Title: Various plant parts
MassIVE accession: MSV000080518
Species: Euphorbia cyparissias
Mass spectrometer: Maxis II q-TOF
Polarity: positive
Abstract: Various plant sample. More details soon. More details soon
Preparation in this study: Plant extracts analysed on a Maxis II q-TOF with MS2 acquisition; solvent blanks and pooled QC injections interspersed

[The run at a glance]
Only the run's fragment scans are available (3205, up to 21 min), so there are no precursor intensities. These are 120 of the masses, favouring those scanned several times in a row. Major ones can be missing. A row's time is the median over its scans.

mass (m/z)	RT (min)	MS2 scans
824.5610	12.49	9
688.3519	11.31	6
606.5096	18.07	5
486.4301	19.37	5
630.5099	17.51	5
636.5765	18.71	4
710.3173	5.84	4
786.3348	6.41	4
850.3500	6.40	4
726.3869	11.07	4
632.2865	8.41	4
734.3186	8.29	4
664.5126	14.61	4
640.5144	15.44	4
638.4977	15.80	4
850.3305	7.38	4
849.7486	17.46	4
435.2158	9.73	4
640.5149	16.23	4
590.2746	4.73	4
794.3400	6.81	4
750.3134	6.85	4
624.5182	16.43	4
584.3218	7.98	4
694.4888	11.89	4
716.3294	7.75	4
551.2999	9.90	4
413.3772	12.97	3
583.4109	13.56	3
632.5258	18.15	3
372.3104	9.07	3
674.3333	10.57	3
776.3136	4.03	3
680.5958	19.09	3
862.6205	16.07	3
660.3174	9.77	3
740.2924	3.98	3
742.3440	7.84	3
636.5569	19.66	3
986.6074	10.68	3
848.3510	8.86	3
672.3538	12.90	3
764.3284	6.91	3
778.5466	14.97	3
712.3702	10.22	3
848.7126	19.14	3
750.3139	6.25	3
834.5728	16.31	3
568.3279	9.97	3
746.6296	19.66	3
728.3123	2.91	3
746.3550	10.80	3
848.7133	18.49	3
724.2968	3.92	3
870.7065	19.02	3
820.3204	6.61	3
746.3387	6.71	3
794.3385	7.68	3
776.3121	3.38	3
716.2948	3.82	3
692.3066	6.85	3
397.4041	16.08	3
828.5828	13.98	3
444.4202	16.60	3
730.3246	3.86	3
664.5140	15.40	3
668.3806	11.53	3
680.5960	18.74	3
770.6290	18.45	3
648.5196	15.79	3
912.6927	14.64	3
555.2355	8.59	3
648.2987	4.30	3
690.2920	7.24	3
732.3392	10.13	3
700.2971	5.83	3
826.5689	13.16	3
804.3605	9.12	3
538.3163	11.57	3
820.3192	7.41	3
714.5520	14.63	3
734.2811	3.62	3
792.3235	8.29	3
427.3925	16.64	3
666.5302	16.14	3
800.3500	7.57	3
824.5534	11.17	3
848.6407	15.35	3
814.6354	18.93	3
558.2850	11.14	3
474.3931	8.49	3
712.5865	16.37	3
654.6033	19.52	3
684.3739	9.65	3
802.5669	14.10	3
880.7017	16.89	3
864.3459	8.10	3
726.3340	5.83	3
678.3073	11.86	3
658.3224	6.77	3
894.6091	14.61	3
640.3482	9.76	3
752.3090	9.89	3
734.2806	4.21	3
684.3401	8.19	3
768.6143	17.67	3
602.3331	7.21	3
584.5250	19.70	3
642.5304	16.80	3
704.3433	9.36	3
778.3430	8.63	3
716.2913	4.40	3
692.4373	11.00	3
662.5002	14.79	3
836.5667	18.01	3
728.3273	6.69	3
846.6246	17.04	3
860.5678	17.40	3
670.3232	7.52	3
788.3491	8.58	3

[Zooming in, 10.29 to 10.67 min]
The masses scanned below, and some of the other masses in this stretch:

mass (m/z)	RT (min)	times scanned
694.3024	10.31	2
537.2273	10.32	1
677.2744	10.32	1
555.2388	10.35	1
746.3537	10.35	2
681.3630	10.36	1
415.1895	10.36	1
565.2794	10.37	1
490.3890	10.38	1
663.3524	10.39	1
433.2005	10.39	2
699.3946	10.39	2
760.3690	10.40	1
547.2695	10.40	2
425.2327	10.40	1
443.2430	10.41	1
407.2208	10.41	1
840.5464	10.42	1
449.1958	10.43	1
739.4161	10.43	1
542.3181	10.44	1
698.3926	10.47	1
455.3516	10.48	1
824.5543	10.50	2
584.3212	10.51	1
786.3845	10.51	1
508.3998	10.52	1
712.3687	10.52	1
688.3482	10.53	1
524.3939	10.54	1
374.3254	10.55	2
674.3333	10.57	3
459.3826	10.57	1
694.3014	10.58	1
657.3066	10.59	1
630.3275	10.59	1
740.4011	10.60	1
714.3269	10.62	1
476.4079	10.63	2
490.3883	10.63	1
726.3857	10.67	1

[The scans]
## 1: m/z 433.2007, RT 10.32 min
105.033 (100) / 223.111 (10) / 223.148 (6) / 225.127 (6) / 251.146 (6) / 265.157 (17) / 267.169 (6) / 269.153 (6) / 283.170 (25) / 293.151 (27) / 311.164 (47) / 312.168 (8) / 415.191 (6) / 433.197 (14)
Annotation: Ion formula C27H29O5+; adduct and structure open. (p = 0.99).
Annotated peaks: 433.197 C27H29O5+ precursor; 415.191 C27H27O4+ loss of H2O; 311.164 C20H23O3+; 283.170 C19H23O2+; 269.153 C18H21O2+; 265.157 C19H21O+; 225.127 C16H17O+; 223.148 C17H19+; 223.111 C16H15O+; 105.033 C7H5O+

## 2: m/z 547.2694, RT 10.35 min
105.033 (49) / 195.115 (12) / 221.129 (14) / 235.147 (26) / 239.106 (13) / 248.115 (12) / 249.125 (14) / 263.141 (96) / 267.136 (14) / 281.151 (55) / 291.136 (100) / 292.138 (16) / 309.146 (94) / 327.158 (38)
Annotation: Tentative composition C33H39O7+. (p = 0.86). Class: Prenol lipids.
Annotated peaks: 327.158 C20H23O4+; 309.146 C20H21O3+; 291.136 C20H19O2+; 263.141 C19H19O+; 239.106 C16H15O2+; 235.147 C18H19+; 195.115 C15H15+; 105.033 C7H5O+

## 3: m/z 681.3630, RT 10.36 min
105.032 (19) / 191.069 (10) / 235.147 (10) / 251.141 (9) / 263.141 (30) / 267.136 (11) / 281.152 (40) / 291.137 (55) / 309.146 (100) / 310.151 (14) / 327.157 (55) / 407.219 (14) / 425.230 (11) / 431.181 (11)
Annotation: Tentative composition C39H53O10+.

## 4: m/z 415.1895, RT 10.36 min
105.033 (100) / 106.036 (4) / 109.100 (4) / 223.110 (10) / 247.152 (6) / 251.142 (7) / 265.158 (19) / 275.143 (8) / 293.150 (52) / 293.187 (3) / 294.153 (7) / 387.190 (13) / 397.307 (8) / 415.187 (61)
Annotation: Ion formula C27H27O4+; adduct and structure open. Another ion of the same compound would help confirm this. (p = 0.92).
Annotated peaks: 415.187 C27H27O4+ precursor; 275.143 C20H19O+; 265.158 C19H21O+; 251.142 C18H19O+; 105.033 C7H5O+

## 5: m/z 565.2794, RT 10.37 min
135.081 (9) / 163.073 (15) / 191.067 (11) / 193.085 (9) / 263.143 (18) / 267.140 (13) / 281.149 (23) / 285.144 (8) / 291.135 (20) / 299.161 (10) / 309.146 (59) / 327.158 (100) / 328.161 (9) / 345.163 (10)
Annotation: Tentative composition C33H41O8+. Another ion of the same compound would help confirm this. (p = 0.76).
Annotated peaks: 327.158 C20H23O4+; 267.140 C18H19O2+; 263.143 C19H19O+; 193.085 C11H13O3+; 135.081 C9H11O+

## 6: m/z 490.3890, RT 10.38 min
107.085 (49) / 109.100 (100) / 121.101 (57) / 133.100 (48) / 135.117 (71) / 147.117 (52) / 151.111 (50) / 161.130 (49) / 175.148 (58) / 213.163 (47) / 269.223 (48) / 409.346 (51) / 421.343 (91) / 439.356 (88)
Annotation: Ion C30H52NO4+, likely [M+NH4]+ of C30H48O4; structure open. (p = 0.70).
Annotated peaks: 409.346 C29H45O+; 213.163 C16H21+; 175.148 C13H19+; 151.111 C10H15O+; 147.117 C11H15+; 135.117 C10H15+; 133.100 C10H13+; 121.101 C9H13+; 109.100 C8H13+; 107.085 C8H11+

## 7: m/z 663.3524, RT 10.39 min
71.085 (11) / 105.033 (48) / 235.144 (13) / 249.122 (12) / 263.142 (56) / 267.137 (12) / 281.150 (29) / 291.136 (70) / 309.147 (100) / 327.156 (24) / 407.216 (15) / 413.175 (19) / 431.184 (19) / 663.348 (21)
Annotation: Tentative composition C39H51O9+. (p = 0.63). Class: Prenol lipids.
Annotated peaks: 663.348 C39H51O9+ precursor; 431.184 C27H27O5+; 413.175 C27H25O4+; 309.147 C20H21O3+; 291.136 C20H19O2+; 267.137 C18H19O2+; 263.142 C19H19O+; 105.033 C7H5O+; 71.085 C5H11+

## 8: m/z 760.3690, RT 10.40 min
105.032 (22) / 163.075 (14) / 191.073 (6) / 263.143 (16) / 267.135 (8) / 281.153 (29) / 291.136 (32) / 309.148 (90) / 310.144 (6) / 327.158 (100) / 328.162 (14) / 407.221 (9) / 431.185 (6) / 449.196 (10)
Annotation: Tentative composition C43H54NO11+. (p = 0.60).
Annotated peaks: 449.196 C27H29O6+; 431.185 C27H27O5+; 407.221 C26H31O4+; 327.158 C20H23O4+; 310.144 C19H20NO3+; 309.148 C20H21O3+; 291.136 C20H19O2+; 281.153 C19H21O2+; 263.143 C19H19O+; 163.075 C10H11O2+; 105.032 C7H5O+

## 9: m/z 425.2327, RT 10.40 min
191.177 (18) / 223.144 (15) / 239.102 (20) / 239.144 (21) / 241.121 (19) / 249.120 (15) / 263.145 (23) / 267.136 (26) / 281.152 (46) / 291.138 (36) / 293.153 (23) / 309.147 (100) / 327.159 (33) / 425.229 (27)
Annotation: Tentative composition C26H33O5+. (p = 0.84).
Annotated peaks: 425.229 C26H33O5+ precursor; 327.159 C20H23O4+ loss of C6H10O; 309.147 C20H21O3+; 293.153 C20H21O2+; 291.138 C20H19O2+; 281.152 C19H21O2+; 263.145 C19H19O+; 241.121 C16H17O2+; 239.144 C17H19O+

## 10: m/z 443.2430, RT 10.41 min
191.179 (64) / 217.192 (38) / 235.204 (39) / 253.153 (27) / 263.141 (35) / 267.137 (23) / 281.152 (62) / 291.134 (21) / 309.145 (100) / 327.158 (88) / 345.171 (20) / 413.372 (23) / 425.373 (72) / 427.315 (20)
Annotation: Tentative composition C26H35O6+.

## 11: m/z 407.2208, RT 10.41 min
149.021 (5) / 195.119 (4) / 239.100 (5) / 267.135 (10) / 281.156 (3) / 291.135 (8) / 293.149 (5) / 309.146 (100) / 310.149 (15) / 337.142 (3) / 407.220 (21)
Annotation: Tentative composition C26H31O4+. Another ion of the same compound would help confirm this.

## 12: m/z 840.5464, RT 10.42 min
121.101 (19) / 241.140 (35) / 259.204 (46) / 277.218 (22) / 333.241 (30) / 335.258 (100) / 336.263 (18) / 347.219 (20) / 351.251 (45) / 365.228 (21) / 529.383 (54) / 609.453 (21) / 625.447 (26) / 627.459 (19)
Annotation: Low-mass fragments fit 121.101 C9H13+. No confident formula. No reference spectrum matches.

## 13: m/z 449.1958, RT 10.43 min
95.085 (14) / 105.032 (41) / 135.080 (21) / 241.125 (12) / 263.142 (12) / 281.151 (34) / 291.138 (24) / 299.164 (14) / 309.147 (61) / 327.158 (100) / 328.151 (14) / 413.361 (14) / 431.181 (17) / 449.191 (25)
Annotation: Tentative composition C27H29O6+. (p = 0.73).
Annotated peaks: 449.191 C27H29O6+ precursor; 327.158 C20H23O4+; 309.147 C20H21O3+; 299.164 C19H23O3+; 291.138 C20H19O2+; 263.142 C19H19O+; 135.080 C9H11O+; 105.032 C7H5O+; 95.085 C7H11+

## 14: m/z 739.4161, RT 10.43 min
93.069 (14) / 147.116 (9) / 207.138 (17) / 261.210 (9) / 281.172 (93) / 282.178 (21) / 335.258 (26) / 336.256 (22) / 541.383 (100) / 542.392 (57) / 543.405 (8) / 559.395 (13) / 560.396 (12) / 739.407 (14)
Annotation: Tentative composition C41H59N2O10+. Another ion of the same compound would help confirm this. (p = 0.87).
Annotated peaks: 560.396 C33H54NO6+; 543.405 C34H55O5+; 541.383 C29H53N2O7+; 336.256 C23H32N2+•; 335.258 C21H35O3+; 281.172 C11H25N2O6+; 207.138 C13H19O2+; 147.116 C11H15+; 93.069 C7H9+

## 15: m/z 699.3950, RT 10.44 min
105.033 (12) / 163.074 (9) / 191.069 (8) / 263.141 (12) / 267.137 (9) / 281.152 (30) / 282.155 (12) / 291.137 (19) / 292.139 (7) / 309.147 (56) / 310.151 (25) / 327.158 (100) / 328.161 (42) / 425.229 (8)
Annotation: Tentative composition C39H56NO10+. The selected precursor is its M+1 isotope peak. (p = 0.80)

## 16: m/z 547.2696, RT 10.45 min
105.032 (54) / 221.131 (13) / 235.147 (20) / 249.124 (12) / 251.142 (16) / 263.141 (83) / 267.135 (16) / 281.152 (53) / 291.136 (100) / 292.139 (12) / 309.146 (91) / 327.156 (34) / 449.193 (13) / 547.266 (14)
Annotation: Tentative composition C33H39O7+. (p = 0.86). Class: Prenol lipids.
Annotated peaks: 547.266 C33H39O7+ precursor; 449.193 C27H29O6+ loss of C6H10O; 309.146 C20H21O3+; 291.136 C20H19O2+; 281.152 C19H21O2+; 263.141 C19H19O+; 251.142 C18H19O+; 235.147 C18H19+; 221.131 C17H17+; 105.032 C7H5O+

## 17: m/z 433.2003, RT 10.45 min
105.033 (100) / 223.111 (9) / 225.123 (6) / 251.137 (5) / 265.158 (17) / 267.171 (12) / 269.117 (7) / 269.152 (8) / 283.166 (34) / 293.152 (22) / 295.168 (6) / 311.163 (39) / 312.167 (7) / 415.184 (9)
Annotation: Ion formula C27H29O5+; adduct and structure open. (p = 0.99).
Annotated peaks: 311.163 C20H23O3+; 295.168 C20H23O2+; 293.152 C20H21O2+; 269.152 C18H21O2+; 269.117 C17H17O3+; 265.158 C19H21O+; 223.111 C16H15O+; 105.033 C7H5O+

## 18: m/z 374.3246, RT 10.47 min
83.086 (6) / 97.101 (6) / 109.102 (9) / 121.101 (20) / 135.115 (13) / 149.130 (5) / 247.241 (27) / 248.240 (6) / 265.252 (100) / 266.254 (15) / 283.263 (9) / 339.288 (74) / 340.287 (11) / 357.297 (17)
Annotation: Ion C21H44NO4+, likely [M+NH4]+ of C21H40O4; structure open. (p = 0.96). Class: Glycerolipids.
Annotated peaks: 340.287 C20H38NO3+; 339.288 C21H39O3+ loss of H2O + NH3; 283.263 C18H35O2+ loss of C3H9NO2; 265.252 C18H33O+; 247.241 C18H31+; 121.101 C9H13+; 109.102 C8H13+; 97.101 C7H13+; 83.086 C6H11+

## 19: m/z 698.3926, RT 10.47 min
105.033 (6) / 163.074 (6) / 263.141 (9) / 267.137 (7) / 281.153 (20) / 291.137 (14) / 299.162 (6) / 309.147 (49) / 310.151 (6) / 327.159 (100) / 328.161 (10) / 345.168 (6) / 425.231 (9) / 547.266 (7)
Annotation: Ion C39H56NO10+, likely [M+NH4]+ of C39H52O10; structure open. (p = 0.97). Class: Prenol lipids.
Annotated peaks: 425.231 C26H33O5+; 345.168 C20H25O5+; 327.159 C20H23O4+; 309.147 C20H21O3+; 299.162 C19H23O3+; 291.137 C20H19O2+; 281.153 C19H21O2+; 267.137 C18H19O2+; 263.141 C19H19O+; 163.074 C10H11O2+; 105.033 C7H5O+

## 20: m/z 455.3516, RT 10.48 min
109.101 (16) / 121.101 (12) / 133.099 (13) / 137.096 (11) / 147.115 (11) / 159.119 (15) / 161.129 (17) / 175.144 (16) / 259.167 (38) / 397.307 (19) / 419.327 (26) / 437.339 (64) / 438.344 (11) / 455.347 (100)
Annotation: Losses from the precursor: H2O to 437.339. Low-mass fragments fit 121.101 C9H13+, 109.101 C8H13+. No confident formula. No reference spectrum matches.

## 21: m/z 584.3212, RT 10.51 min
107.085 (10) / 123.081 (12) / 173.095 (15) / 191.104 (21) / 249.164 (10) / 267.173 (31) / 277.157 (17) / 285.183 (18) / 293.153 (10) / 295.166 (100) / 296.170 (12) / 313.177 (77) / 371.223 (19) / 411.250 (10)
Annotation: Tentative composition C33H46NO8+.

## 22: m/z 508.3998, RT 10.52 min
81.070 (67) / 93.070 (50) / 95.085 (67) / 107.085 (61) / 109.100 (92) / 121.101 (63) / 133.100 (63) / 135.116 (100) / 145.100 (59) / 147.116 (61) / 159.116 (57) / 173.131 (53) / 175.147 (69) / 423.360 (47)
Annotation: Ion C30H54NO5+, likely [M+NH4]+ of C30H50O5; structure open. (p = 0.96).
Annotated peaks: 159.116 C12H15+; 147.116 C11H15+; 135.116 C10H15+; 121.101 C9H13+; 109.100 C8H13+; 107.085 C8H11+; 95.085 C7H11+; 93.070 C7H9+; 81.070 C6H9+

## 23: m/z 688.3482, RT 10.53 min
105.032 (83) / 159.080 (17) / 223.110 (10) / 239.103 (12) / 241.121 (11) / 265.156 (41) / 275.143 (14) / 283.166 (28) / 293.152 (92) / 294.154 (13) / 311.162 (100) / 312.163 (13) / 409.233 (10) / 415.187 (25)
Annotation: Ion C40H50NO9+, likely [M+NH4]+ of C40H46O9; structure open. (p = 0.96). Class: Prenol lipids.
Annotated peaks: 415.187 C27H27O4+; 311.162 C20H23O3+; 293.152 C20H21O2+; 275.143 C20H19O+; 241.121 C16H17O2+; 223.110 C16H15O+; 159.080 C11H11O+; 105.032 C7H5O+
Chance of each structure for C40H46O9 [M+NH4]+: CC1=CC2C(=O)C3(C=C(C)C(OC(=O)c4ccccc4)C3(O)C1O)C(C)CC1(OC(=O)C(C)C(C)C)C2C1(C)COC(=O)c1ccccc1 (in silico) (7%); CC1=CC2C(=O)C3(C=C(C)C(OC(=O)C(C)C(C)C)C3(O)C1O)C(C)CC1(OC(=O)c3ccccc3)C2C1(C)COC(=O)c1ccccc1 (6%); other (87%)

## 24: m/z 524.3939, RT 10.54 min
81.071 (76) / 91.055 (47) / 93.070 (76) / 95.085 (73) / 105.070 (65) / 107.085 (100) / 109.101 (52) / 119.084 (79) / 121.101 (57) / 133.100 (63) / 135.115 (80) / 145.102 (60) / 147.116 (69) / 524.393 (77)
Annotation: Ion formula C30H54NO6+; adduct and structure open. (p = 0.97).
Annotated peaks: 524.393 C30H54NO6+ precursor; 147.116 C11H15+; 145.102 C11H13+; 133.100 C10H13+; 121.101 C9H13+; 119.084 C9H11+; 109.101 C8H13+; 107.085 C8H11+; 105.070 C8H9+; 95.085 C7H11+; 93.070 C7H9+; 91.055 C7H7+; 81.071 C6H9+

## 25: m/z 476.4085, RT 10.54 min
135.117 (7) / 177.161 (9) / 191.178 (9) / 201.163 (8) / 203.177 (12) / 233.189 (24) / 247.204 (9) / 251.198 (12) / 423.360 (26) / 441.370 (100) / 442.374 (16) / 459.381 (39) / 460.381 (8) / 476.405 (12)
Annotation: Ion C30H54NO3+, likely [M+NH4]+ of C30H50O3; structure open. (p = 0.99).
Annotated peaks: 476.405 C30H54NO3+ precursor; 460.381 C29H50NO3+ loss of CH4; 459.381 C30H51O3+ loss of NH3; 441.370 C30H49O2+ loss of H2O + NH3; 423.360 C30H47O+ loss of 2 H2O + NH3; 247.204 C17H27O+; 233.189 C16H25O+; 201.163 C15H21+; 135.117 C10H15+

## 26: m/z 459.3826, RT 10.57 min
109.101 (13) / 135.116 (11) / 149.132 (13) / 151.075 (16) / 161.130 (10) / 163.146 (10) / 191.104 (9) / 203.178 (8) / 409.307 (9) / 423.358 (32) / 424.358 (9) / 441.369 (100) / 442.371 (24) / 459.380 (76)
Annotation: Ion C30H51O3+, likely [M+H]+ of C30H50O3; structure open. A better scan would help confirm this. (p = 0.79).
Annotated peaks: 459.380 C30H51O3+ precursor; 441.369 C30H49O2+ loss of H2O; 203.178 C15H23+; 151.075 C9H11O2+; 149.132 C11H17+; 135.116 C10H15+; 109.101 C8H13+

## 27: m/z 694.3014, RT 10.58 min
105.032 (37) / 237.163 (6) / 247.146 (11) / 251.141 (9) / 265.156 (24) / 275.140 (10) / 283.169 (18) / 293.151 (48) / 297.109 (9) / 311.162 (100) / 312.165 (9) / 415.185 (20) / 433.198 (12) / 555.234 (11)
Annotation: Ion formula C41H44NO9+; adduct and structure open. (p = 0.99). Class: Prenol lipids.
Annotated peaks: 555.234 C34H35O7+; 433.198 C27H29O5+; 415.185 C19H29NO9+•; 311.162 C20H23O3+; 283.169 C19H23O2+; 251.141 C18H19O+; 247.146 C19H19+; 237.163 C18H21+; 105.032 C7H5O+

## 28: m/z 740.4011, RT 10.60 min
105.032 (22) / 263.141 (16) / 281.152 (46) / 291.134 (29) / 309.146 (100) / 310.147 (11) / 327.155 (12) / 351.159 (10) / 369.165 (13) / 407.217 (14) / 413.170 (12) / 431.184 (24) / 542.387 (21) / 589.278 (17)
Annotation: Ion formula C41H58NO11+; adduct and structure open. (p = 0.99). Class: Prenol lipids.
Annotated peaks: 542.387 C33H52NO5+; 431.184 C27H27O5+; 413.170 C19H27NO9+•; 369.165 C29H21+; 351.159 C22H23O4+; 309.146 C20H21O3+; 281.152 C19H21O2+

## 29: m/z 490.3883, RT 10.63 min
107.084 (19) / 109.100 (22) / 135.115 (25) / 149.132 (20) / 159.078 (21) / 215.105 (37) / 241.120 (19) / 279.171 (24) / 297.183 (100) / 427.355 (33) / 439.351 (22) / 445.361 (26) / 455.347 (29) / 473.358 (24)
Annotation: Ion formula C30H52NO4+; adduct and structure open. A better scan would help confirm this.

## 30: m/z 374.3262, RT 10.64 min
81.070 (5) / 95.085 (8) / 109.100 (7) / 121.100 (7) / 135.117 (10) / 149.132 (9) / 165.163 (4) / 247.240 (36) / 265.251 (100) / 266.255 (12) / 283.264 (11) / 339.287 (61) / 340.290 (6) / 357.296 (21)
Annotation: Lipid MG 18:1 (C21H40O4, [M+NH4]+); chains and positions are not fixed. (p = 0.92).
Annotated peaks: 339.287 C21H39O3+ loss of H2O + NH3; 283.264 C18H35O2+ loss of C3H9NO2; 265.251 C18H33O+; 165.163 C12H21+; 149.132 C11H17+; 135.117 C10H15+; 109.100 C8H13+; 95.085 C7H11+; 81.070 C6H9+

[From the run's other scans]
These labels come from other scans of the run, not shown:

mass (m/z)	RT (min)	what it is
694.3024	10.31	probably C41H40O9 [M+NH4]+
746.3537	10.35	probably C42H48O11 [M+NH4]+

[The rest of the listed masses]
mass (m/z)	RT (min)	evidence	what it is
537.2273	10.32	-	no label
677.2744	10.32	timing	probably [M+H]+ of the molecule that gives 694.3024 (C41H40O9)
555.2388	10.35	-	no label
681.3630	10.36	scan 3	tentatively C39H53O10+
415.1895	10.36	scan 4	probably C27H27O4+
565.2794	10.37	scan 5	tentatively C33H41O8+
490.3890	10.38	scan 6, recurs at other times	probably C30H48O4 [M+NH4]+ (perhaps background, or a peak's tail)
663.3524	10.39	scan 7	tentatively C39H51O9+
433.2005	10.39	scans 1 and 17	C27H29O5+
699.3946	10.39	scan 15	perhaps an isotope peak of C39H56NO10+
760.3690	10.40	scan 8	tentatively C43H54NO11+
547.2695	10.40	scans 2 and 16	tentatively C33H39O7+
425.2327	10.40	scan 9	tentatively C26H33O5+
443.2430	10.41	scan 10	tentatively C26H35O6+
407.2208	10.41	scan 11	tentatively C26H31O4+
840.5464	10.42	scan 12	no label
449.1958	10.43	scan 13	tentatively C27H29O6+
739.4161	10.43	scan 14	tentatively C41H59N2O10+
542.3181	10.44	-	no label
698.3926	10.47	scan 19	probably C39H52O10 [M+NH4]+
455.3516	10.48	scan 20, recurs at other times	no label (perhaps background, or a peak's tail)
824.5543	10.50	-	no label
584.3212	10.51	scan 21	tentatively C33H46NO8+
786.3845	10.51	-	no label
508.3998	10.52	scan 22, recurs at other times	probably C30H50O5 [M+NH4]+ (perhaps background, or a peak's tail)
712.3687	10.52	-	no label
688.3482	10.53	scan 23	probably C40H46O9 [M+NH4]+
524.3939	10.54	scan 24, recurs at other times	C30H54NO6+ (perhaps background, or a peak's tail)
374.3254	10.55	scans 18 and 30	MG 18:1, C21H40O4 [M+NH4]+
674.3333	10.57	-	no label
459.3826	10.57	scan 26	probably C30H50O3 [M+H]+
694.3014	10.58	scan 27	C41H44NO9+
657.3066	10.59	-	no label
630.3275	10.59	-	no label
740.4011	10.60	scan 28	C41H58NO11+
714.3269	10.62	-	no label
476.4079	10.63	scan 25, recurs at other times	probably C30H50O3 [M+NH4]+ (perhaps background, or a peak's tail)
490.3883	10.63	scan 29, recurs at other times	probably C30H52NO4+ (perhaps background, or a peak's tail)
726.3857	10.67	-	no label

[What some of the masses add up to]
- At 10.31 min, 2 masses probably come from one molecule, C41H40O9: 694.3024 [M+NH4]+ and 677.2744 [M+H]+.